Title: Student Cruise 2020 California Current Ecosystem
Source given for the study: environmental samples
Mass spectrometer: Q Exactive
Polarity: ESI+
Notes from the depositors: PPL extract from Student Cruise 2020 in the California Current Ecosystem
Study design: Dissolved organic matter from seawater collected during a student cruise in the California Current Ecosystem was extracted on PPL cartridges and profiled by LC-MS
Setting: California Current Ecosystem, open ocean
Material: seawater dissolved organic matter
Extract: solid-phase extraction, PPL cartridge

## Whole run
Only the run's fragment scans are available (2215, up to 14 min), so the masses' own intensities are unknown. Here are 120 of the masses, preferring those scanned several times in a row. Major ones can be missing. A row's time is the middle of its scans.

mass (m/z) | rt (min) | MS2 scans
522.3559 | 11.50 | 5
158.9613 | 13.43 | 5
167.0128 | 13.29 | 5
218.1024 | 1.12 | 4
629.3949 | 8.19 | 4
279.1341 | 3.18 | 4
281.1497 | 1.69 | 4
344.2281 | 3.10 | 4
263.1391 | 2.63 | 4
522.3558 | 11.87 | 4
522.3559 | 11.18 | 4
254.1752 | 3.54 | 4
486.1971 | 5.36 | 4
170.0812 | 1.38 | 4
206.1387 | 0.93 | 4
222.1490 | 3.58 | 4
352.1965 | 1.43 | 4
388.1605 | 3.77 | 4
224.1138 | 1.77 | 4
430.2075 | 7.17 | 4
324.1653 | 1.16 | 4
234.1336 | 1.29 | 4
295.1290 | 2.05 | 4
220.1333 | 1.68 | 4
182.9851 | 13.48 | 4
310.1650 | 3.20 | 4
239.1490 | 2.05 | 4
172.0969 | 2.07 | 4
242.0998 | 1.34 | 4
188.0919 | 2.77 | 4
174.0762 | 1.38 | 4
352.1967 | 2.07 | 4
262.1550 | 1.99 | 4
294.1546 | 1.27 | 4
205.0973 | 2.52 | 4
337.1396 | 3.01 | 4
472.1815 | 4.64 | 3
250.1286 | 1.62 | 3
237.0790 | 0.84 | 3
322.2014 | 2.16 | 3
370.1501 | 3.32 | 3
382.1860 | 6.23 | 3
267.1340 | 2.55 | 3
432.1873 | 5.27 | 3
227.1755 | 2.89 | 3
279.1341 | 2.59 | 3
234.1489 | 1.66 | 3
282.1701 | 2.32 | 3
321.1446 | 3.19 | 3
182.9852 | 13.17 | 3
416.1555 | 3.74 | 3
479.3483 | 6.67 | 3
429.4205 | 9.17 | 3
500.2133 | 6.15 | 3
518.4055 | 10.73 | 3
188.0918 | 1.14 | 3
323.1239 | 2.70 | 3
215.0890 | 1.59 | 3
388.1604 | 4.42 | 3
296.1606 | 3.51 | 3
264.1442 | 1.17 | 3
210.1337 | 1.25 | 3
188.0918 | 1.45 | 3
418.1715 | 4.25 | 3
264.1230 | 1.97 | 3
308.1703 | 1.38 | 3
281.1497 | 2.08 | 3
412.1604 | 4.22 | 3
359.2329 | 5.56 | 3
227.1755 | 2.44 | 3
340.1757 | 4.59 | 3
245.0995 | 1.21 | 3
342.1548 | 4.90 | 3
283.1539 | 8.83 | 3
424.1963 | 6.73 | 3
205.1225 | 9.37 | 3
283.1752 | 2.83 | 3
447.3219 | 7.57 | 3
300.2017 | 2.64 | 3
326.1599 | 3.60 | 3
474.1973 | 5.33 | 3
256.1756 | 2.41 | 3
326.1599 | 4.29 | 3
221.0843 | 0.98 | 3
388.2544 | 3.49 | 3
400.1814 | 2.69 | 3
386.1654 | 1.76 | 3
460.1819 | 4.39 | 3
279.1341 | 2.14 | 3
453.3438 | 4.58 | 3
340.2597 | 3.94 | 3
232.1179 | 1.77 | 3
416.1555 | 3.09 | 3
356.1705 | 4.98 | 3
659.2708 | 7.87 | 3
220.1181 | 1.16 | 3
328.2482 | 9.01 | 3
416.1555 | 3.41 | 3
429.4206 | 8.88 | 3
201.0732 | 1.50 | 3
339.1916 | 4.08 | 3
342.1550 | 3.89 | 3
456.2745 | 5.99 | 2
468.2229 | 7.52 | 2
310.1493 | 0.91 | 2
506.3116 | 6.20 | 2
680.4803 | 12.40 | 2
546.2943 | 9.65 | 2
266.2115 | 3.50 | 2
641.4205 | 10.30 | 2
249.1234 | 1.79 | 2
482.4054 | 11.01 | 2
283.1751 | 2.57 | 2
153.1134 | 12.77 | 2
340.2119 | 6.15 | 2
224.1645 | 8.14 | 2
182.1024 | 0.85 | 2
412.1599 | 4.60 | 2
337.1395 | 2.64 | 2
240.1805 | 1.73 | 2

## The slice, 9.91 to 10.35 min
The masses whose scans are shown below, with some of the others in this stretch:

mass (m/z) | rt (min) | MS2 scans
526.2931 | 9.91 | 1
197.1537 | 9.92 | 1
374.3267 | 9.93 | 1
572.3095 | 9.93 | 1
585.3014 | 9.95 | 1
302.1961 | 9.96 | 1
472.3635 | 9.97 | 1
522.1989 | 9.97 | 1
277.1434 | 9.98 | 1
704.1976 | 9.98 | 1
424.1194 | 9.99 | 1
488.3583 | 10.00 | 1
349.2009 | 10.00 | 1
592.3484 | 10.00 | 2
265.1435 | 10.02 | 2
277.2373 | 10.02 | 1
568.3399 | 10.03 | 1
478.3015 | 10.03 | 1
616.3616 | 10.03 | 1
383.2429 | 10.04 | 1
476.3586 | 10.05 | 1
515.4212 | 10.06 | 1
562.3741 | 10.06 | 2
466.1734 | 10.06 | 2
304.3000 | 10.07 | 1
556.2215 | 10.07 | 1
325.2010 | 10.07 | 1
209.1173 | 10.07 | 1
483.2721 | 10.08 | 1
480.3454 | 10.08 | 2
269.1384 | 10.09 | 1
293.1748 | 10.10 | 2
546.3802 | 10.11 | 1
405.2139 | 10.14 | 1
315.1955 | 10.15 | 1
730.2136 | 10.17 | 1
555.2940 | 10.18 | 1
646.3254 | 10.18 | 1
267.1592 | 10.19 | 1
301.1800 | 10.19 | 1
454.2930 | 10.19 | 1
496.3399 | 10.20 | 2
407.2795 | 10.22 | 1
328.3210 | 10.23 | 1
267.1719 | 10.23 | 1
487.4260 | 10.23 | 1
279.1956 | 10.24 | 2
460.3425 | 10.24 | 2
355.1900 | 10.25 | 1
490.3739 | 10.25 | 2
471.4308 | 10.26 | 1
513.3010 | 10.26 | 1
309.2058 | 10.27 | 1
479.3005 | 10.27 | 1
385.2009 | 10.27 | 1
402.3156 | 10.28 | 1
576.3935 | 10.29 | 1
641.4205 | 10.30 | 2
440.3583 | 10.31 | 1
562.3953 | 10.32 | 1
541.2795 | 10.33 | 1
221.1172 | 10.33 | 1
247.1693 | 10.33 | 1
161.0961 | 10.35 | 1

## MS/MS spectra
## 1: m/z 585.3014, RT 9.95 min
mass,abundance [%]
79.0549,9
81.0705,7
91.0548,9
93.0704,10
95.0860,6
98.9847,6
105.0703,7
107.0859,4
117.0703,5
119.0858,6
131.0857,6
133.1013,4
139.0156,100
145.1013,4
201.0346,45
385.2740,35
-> Tentative composition C29H47NO9P+. What was isolated is the M+1 isotope of that ion.

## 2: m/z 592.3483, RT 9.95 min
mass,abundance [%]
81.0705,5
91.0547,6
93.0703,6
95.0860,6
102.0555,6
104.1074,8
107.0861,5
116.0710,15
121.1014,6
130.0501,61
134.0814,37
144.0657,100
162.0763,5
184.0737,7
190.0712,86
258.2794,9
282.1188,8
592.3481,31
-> Tentative composition C32H50NO9+. A better scan would help confirm this.
Fragment ions:
81.0705 = C6H9+
91.0547 = C7H7+
93.0703 = C7H9+
95.0860 = C7H11+
102.0555 = C4H8NO2+
104.1074 = C5H14NO+
107.0861 = C8H11+
116.0710 = C5H10NO2+
121.1014 = C9H13+
130.0501 = C5H8NO3+
134.0814 = C5H12NO3+
144.0657 = C6H10NO3+
162.0763 = C6H12NO4+
190.0712 = C7H12NO5+
258.2794 = C16H36NO+
282.1188 = C10H20NO8+
592.3481 = C32H50NO9+ (precursor)

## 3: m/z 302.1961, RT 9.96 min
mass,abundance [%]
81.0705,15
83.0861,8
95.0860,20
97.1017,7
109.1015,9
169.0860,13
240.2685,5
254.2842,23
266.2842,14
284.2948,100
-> Likely formula C15H24O5 ([M+NH4]+, ion C15H28NO5+). Much of the strong signal is not assigned to this ion.

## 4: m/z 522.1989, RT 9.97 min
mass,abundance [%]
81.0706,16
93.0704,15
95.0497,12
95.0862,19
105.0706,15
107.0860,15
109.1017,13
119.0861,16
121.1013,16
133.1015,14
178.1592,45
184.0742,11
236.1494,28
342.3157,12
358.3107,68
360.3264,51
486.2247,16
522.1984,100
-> Mass differences fit HCl to 486.2247. By mass alone: 133.1015 C10H13+, 121.1013 C9H13+, 119.0861 C9H11+, 109.1017 C8H13+, 107.0860 C8H11+, 105.0706 C8H9+, 95.0862 C7H11+, 95.0497 C6H7O+, 93.0704 C7H9+, 81.0706 C6H9+.

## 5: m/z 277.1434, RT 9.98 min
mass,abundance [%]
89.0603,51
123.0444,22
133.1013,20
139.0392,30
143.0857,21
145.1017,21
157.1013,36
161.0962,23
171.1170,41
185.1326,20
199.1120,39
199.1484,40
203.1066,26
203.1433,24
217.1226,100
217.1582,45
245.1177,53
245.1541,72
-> Ion formula C16H21O4+; adduct and structure open.
Fragment ions:
123.0444 = C7H7O2+
133.1013 = C10H13+
139.0392 = C7H7O3+
143.0857 = C11H11+
145.1017 = C11H13+
157.1013 = C12H13+
161.0962 = C11H13O+
171.1170 = C13H15+
185.1326 = C14H17+
199.1120 = C14H15O+
199.1484 = C15H19+
203.1066 = C13H15O2+
203.1433 = C14H19O+
217.1226 = C14H17O2+
245.1177 = C15H17O3+

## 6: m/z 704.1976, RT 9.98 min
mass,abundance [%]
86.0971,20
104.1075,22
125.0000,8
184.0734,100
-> By mass alone: 104.1075 C5H14NO+, 86.0971 C5H12N+. Often a marker: 104.1075 (choline); isomers are possible.

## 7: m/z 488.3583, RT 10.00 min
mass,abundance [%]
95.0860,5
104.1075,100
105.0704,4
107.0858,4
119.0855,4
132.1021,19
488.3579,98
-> Likely CCCCCCC=CCCCCCCCC(=O)OCC(O)COC(OCC[N+](C)(C)C)C(=O)[O-] or a close isomer (C26H49NO7, [M+H]+).
Fragment ions:
95.0860 = C7H11+
104.1075 = C5H14NO+
105.0704 = C8H9+
107.0858 = C8H11+
119.0855 = C9H11+
132.1021 = C6H14NO2+
488.3579 = C26H50NO7+ (precursor)

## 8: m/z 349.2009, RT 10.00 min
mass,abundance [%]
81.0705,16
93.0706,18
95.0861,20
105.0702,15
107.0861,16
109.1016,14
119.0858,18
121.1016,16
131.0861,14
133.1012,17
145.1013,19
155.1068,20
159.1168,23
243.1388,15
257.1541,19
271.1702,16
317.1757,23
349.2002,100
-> Likely formula C20H28O5 ([M+H]+, ion C20H29O5+).
Fragment ions:
81.0705 = C6H9+
93.0706 = C7H9+
95.0861 = C7H11+
105.0702 = C8H9+
107.0861 = C8H11+
109.1016 = C8H13+
119.0858 = C9H11+
121.1016 = C9H13+
131.0861 = C10H11+
133.1012 = C10H13+
145.1013 = C11H13+
155.1068 = C9H15O2+
159.1168 = C12H15+
243.1388 = C16H19O2+
257.1541 = C17H21O2+
271.1702 = C18H23O2+
317.1757 = C19H25O4+
349.2002 = C20H29O5+ (precursor)

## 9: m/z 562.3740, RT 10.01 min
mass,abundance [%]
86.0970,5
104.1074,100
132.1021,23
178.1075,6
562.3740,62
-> Tentatively LDGCC 22:6, CCC=CCC=CCC=CCC=CCC=CCC=CCCC(=O)OCC(O)COC(OCC[N+](C)(C)C)C(=O)[O-] or a related isomer (C32H51NO7, [M+H]+). Class: Glycerolipids.
Fragment ions:
86.0970 = C5H12N+
104.1074 = C5H14NO+
132.1021 = C6H14NO2+
178.1075 = C7H16NO4+
562.3740 = C32H52NO7+ (precursor)

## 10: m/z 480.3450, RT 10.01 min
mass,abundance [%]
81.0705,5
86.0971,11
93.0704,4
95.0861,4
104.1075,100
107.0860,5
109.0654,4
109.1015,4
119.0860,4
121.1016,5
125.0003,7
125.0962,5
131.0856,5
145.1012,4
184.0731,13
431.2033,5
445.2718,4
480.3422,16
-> Likely the lipid LPC O-16:1 (C24H50NO6P, [M+H]+).
Fragment ions:
81.0705 = C6H9+
86.0971 = C5H12N+
93.0704 = C7H9+
95.0861 = C7H11+
104.1075 = C5H14NO+
107.0860 = C8H11+
109.0654 = C7H9O+
109.1015 = C8H13+
119.0860 = C9H11+
121.1016 = C9H13+
125.0003 = C2H6O4P+
125.0962 = C8H13O+
131.0856 = C10H11+
145.1012 = C11H13+
184.0731 = C5H15NO4P+
480.3422 = C24H51NO6P+ (precursor)

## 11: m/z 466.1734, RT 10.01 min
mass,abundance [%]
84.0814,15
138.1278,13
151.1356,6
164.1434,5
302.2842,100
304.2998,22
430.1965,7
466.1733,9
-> By mass alone: 138.1278 C9H16N+, 84.0814 C5H10N+. Often a marker: 84.0814 (lysine or pipecolate immonium); isomers are possible.

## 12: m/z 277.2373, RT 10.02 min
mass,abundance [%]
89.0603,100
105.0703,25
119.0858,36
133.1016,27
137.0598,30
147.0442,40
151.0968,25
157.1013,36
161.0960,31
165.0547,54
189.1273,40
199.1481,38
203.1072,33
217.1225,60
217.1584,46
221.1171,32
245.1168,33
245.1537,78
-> Tentatively 2-[2-(2-nonoxyethoxy)ethoxy]ethanol, CCCCCCCCCOCCOCCOCCO or a related isomer (C15H32O4, [M+H]+). Much of the strong signal is not assigned to this ion.

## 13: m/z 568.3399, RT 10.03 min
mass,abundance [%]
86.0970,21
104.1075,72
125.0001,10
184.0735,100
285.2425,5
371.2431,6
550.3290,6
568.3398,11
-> LPC 22:6, C30H50NO7P, [M+H]+; lysophosphatidylcholine by its class-specific fragments.
Fragment ions:
86.0970 = C5H12N+
104.1075 = C5H14NO+
125.0001 = C2H6O4P+
184.0735 = C5H15NO4P+
285.2425 = C17H33O3+
568.3398 = C30H51NO7P+ (precursor)

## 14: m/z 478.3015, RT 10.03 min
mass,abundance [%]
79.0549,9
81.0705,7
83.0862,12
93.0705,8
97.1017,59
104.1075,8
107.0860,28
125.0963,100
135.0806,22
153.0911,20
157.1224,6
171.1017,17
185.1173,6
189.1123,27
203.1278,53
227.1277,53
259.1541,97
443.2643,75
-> Tentative composition C23H44NO9+.
Fragment ions:
79.0549 = C6H7+
81.0705 = C6H9+
83.0862 = C6H11+
93.0705 = C7H9+
97.1017 = C7H13+
107.0860 = C8H11+
125.0963 = C8H13O+
135.0806 = C9H11O+
153.0911 = C9H13O2+
157.1224 = C9H17O2+
171.1017 = C9H15O3+
185.1173 = C10H17O3+
189.1123 = C9H17O4+
203.1278 = C10H19O4+
227.1277 = C12H19O4+
259.1541 = C13H23O5+
443.2643 = C23H39O8+

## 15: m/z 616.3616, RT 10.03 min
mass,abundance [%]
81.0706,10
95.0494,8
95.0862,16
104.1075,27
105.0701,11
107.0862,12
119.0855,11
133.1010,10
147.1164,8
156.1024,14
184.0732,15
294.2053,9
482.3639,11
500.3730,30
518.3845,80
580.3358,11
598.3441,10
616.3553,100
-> By mass alone: 156.1024 C8H14NO2+, 119.0855 C9H11+, 107.0862 C8H11+, 105.0701 C8H9+, 104.1075 C5H14NO+, 95.0862 C7H11+, 95.0494 C6H7O+, 81.0706 C6H9+. Often a marker: 104.1075 (choline); isomers are possible.

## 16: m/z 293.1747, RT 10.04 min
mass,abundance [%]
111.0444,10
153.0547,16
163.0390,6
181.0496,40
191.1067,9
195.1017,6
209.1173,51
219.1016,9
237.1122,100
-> Likely formula C17H24O4 ([M+H]+, ion C17H25O4+).
Fragment ions:
111.0444 = C6H7O2+
153.0547 = C8H9O3+
163.0390 = C9H7O3+
181.0496 = C9H9O4+
191.1067 = C12H15O2+
195.1017 = C11H15O3+
209.1173 = C12H17O3+
219.1016 = C13H15O3+
237.1122 = C13H17O4+

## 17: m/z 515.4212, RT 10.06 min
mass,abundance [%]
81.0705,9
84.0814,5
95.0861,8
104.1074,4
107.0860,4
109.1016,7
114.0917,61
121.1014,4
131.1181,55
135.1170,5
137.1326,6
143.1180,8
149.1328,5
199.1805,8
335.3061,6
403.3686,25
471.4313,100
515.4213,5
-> Likely formula C32H54N2O3 ([M+H]+, ion C32H55N2O3+). Class: Prenol lipids.
Fragment ions:
81.0705 = C6H9+
84.0814 = C5H10N+
95.0861 = C7H11+
104.1074 = C5H14NO+
107.0860 = C8H11+
109.1016 = C8H13+
114.0917 = C6H12NO+
121.1014 = C9H13+
131.1181 = C6H15N2O+
135.1170 = C10H15+
137.1326 = C10H17+
143.1180 = C7H15N2O+
149.1328 = C11H17+
199.1805 = C11H23N2O+
335.3061 = C21H39N2O+
403.3686 = C26H47N2O+
471.4313 = C31H55N2O+
515.4213 = C32H55N2O3+ (precursor)

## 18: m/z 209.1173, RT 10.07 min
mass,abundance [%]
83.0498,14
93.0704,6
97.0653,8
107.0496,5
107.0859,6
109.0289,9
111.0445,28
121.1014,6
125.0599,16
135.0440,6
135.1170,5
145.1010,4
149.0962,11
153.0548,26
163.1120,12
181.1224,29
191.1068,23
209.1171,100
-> Ion formula C12H17O3+; adduct and structure open.
Fragment ions:
83.0498 = C5H7O+
93.0704 = C7H9+
97.0653 = C6H9O+
107.0496 = C7H7O+
107.0859 = C8H11+
109.0289 = C6H5O2+
111.0445 = C6H7O2+
121.1014 = C9H13+
125.0599 = C7H9O2+
135.0440 = C8H7O2+
135.1170 = C10H15+
145.1010 = C11H13+
149.0962 = C10H13O+
153.0548 = C8H9O3+
163.1120 = C11H15O+
181.1224 = C11H17O2+
191.1068 = C12H15O2+
209.1171 = C12H17O3+ (precursor)

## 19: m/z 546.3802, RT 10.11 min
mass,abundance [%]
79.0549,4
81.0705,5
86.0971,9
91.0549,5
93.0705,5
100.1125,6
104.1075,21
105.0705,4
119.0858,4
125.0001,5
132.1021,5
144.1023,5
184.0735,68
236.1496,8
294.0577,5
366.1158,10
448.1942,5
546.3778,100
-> LDGTS 22:6, C32H51NO6, [M+H]+; lyso-DGTS or lyso-DGTA betaine lipid by its class-specific fragments.
Fragment ions:
79.0549 = C6H7+
81.0705 = C6H9+
91.0549 = C7H7+
93.0705 = C7H9+
100.1125 = C6H14N+
105.0705 = C8H9+
119.0858 = C9H11+
132.1021 = C6H14NO2+
144.1023 = C7H14NO2+
236.1496 = C10H22NO5+
546.3778 = C32H52NO6+ (precursor)

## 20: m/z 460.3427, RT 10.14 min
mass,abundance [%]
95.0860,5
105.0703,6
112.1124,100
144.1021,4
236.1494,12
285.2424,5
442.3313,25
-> Ion formula C28H46NO4+; adduct and structure open.
Fragment ions:
95.0860 = C7H11+
105.0703 = C8H9+
112.1124 = C7H14N+
144.1021 = C7H14NO2+

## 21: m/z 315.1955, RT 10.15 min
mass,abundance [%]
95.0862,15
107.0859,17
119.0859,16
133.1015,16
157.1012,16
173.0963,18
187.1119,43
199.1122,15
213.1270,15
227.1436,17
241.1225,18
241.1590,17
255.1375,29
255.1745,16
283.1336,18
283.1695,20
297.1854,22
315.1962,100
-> Ion formula C20H27O3+; adduct and structure open.
Chance of each structure:
4-Oxoretinoic acid, CC(C=CC1=C(C)C(=O)CCC1(C)C)=CC=CC(C)=CC(=O)O as [M+H]+, p=0.22
COC12CC(=O)C(CC3C4=C(C(C)C)C(=O)CC4(C)CCC31C)O2 as [M+H-H2O]+, p=0.03
something else, p=0.75
Fragment ions:
95.0862 = C7H11+
107.0859 = C8H11+
119.0859 = C9H11+
133.1015 = C10H13+
157.1012 = C12H13+
173.0963 = C12H13O+
187.1119 = C13H15O+
199.1122 = C14H15O+
227.1436 = C16H19O+
241.1225 = C16H17O2+
241.1590 = C17H21O+
255.1745 = C18H23O+
283.1695 = C19H23O2+
297.1854 = C20H25O2+
315.1962 = C20H27O3+ (precursor)

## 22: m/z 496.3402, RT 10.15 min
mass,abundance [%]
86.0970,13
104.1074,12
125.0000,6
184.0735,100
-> Lipid: LPC 16:0 (C24H50NO7P, [M+H]+).
Fragment ions:
86.0970 = C5H12N+
104.1074 = C5H14NO+
125.0000 = C2H6O4P+
184.0735 = C5H15NO4P+

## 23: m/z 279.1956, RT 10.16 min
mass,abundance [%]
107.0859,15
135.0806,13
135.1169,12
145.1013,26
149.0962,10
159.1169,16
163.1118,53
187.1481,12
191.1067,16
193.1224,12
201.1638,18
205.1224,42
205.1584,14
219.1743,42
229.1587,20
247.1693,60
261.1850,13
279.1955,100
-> Ion formula C17H27O3+; adduct and structure open.
Fragment ions:
107.0859 = C8H11+
135.0806 = C9H11O+
135.1169 = C10H15+
145.1013 = C11H13+
149.0962 = C10H13O+
159.1169 = C12H15+
163.1118 = C11H15O+
187.1481 = C14H19+
191.1067 = C12H15O2+
193.1224 = C12H17O2+
201.1638 = C15H21+
205.1224 = C13H17O2+
205.1584 = C14H21O+
219.1743 = C15H23O+
229.1587 = C16H21O+
247.1693 = C16H23O2+
261.1850 = C17H25O2+
279.1955 = C17H27O3+ (precursor)

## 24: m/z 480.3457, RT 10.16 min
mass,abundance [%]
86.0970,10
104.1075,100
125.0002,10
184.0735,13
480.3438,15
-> Ion formula C24H51NO6P+; adduct and structure open. Class: Glycerophospholipids.
Fragment ions:
86.0970 = C5H12N+
104.1075 = C5H14NO+
125.0002 = C2H6O4P+
184.0735 = C5H15NO4P+
480.3438 = C24H51NO6P+ (precursor)

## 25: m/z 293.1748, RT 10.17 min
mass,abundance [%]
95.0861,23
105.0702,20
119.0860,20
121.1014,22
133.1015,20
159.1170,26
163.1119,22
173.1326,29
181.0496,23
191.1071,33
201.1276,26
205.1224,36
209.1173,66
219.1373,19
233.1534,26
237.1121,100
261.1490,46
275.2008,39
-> Ion formula C17H25O4+; adduct and structure open.
Fragment ions:
95.0861 = C7H11+
105.0702 = C8H9+
119.0860 = C9H11+
121.1014 = C9H13+
133.1015 = C10H13+
159.1170 = C12H15+
163.1119 = C11H15O+
173.1326 = C13H17+
181.0496 = C9H9O4+
191.1071 = C12H15O2+
201.1276 = C14H17O+
205.1224 = C13H17O2+
209.1173 = C12H17O3+
237.1121 = C13H17O4+
261.1490 = C16H21O3+

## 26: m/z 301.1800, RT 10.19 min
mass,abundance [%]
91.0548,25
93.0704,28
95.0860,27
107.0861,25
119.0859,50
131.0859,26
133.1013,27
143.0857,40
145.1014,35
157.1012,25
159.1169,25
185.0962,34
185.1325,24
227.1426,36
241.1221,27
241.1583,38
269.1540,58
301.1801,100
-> Ion formula C19H25O3+; adduct and structure open.
Fragment ions:
91.0548 = C7H7+
93.0704 = C7H9+
95.0860 = C7H11+
107.0861 = C8H11+
119.0859 = C9H11+
131.0859 = C10H11+
133.1013 = C10H13+
143.0857 = C11H11+
145.1014 = C11H13+
157.1012 = C12H13+
159.1169 = C12H15+
185.0962 = C13H13O+
185.1325 = C14H17+
269.1540 = C18H21O2+
301.1801 = C19H25O3+ (precursor)

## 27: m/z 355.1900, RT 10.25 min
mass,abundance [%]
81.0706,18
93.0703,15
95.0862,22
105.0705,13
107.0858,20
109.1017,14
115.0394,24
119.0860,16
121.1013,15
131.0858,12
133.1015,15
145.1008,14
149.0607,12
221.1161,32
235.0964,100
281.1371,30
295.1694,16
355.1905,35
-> Tentative composition C22H27O4+.
Fragment ions:
81.0706 = C6H9+
93.0703 = C7H9+
95.0862 = C7H11+
105.0705 = C8H9+
107.0858 = C8H11+
109.1017 = C8H13+
115.0394 = C5H7O3+
119.0860 = C9H11+
121.1013 = C9H13+
131.0858 = C10H11+
133.1015 = C10H13+
145.1008 = C11H13+
149.0607 = C9H9O2+
235.0964 = C13H15O4+
295.1694 = C20H23O2+
355.1905 = C22H27O4+ (precursor)

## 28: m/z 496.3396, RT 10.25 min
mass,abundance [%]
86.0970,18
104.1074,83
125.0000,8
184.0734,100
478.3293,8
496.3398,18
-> Fragments are those of a lysophosphatidylcholine. Mass fits LPC 16:0, C24H50NO7P, as [M+H]+. Branching and the place of the chain on the backbone are not determined.
Fragment ions:
86.0970 = C5H12N+
104.1074 = C5H14NO+
125.0000 = C2H6O4P+
184.0734 = C5H15NO4P+
478.3293 = C24H49NO6P+
496.3398 = C24H51NO7P+ (precursor)

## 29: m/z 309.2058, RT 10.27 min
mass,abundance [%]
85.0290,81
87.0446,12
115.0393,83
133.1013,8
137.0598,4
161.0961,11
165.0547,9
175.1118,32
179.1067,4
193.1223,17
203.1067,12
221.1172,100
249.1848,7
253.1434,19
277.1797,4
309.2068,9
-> Likely formula C18H28O4 ([M+H]+, ion C18H29O4+).
Fragment ions:
85.0290 = C4H5O2+
87.0446 = C4H7O2+
115.0393 = C5H7O3+
133.1013 = C10H13+
137.0598 = C8H9O2+
161.0961 = C11H13O+
165.0547 = C9H9O3+
175.1118 = C12H15O+
179.1067 = C11H15O2+
193.1223 = C12H17O2+
221.1172 = C13H17O3+
249.1848 = C16H25O2+
253.1434 = C14H21O4+
309.2068 = C18H29O4+ (precursor)

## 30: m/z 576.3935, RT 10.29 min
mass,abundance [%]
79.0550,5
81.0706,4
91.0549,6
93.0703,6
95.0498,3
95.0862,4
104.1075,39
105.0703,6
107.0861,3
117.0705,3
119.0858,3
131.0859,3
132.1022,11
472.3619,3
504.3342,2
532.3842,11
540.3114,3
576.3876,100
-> By mass alone: 132.1022 C6H14NO2+, 131.0859 C10H11+, 119.0858 C9H11+, 117.0705 C9H9+, 107.0861 C8H11+, 105.0703 C8H9+, 104.1075 C5H14NO+, 95.0862 C7H11+, 95.0498 C6H7O+, 93.0703 C7H9+, 91.0549 C7H7+, 81.0706 C6H9+, 79.0550 C6H7+. Often a marker: 104.1075 (choline), 91.0549 (benzyl or tropylium); isomers are possible.

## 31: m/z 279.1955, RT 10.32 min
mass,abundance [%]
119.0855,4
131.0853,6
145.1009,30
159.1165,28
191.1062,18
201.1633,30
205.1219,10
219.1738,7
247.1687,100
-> Ion formula C17H27O3+; adduct and structure open. A better scan would help confirm this.

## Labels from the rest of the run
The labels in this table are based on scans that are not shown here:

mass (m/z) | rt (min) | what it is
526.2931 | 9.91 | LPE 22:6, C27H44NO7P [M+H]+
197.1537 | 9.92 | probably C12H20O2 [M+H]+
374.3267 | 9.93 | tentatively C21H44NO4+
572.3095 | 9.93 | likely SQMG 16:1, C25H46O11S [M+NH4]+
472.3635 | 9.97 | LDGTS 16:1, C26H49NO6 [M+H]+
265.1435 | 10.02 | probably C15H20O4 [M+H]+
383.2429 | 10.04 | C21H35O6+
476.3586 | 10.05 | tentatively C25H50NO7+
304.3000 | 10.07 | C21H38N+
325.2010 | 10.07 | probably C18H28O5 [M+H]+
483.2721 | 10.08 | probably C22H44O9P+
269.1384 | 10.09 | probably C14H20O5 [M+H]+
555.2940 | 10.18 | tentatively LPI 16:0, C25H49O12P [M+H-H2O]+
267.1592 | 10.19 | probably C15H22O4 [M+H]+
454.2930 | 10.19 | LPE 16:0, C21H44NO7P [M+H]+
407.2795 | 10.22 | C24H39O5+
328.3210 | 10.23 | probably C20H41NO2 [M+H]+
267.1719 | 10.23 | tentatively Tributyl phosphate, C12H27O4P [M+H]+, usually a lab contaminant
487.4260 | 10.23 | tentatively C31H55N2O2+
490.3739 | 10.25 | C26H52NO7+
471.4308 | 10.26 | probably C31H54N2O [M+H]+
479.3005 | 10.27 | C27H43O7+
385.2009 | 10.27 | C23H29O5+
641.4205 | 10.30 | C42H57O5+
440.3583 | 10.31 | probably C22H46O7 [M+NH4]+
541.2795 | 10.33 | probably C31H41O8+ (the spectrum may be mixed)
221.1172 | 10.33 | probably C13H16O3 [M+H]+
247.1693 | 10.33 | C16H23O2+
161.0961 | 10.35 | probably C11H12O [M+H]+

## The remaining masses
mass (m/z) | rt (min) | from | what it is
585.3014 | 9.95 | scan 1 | perhaps an isotope peak of C29H47NO9P+
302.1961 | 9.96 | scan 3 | probably C15H24O5 [M+NH4]+ (the spectrum may be mixed)
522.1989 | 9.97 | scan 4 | no label
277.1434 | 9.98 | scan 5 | C16H21O4+
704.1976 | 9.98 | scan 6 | no label
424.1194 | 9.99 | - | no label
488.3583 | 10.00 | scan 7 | likely CCCCCCC=CCCCCCCCC(=O)OCC(O)COC(OCC[N+](C)(C)C)C(=O)[O-] or an isomer, C26H49NO7 [M+H]+
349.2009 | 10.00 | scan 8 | probably C20H28O5 [M+H]+
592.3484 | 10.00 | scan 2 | tentatively C32H50NO9+
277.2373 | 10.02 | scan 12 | tentatively 2-[2-(2-nonoxyethoxy)ethoxy]ethanol or an isomer, C15H32O4 [M+H]+ (the spectrum may be mixed), usually a lab contaminant
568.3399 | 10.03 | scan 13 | LPC 22:6, C30H50NO7P [M+H]+
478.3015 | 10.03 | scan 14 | tentatively C23H44NO9+
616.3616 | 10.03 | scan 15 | no label
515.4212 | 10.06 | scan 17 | probably C32H54N2O3 [M+H]+
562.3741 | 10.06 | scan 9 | tentatively LDGCC 22:6 or an isomer, C32H51NO7 [M+H]+
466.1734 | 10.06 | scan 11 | no label
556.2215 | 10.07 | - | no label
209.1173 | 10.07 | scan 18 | C12H17O3+
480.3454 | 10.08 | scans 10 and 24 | likely LPC O-16:1, C24H50NO6P [M+H]+
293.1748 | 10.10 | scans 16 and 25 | probably C17H24O4 [M+H]+
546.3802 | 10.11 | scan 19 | LDGTS 22:6, C32H51NO6 [M+H]+
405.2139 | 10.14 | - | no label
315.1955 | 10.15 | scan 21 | C20H27O3+
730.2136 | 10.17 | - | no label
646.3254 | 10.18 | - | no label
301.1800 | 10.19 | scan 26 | C19H25O3+
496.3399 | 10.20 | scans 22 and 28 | LPC 16:0, C24H50NO7P [M+H]+
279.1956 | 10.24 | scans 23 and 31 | C17H27O3+
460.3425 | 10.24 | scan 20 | C28H46NO4+
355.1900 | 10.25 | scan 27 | tentatively C22H27O4+
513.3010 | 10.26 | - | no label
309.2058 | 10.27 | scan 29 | probably C18H28O4 [M+H]+
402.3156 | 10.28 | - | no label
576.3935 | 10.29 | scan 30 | no label
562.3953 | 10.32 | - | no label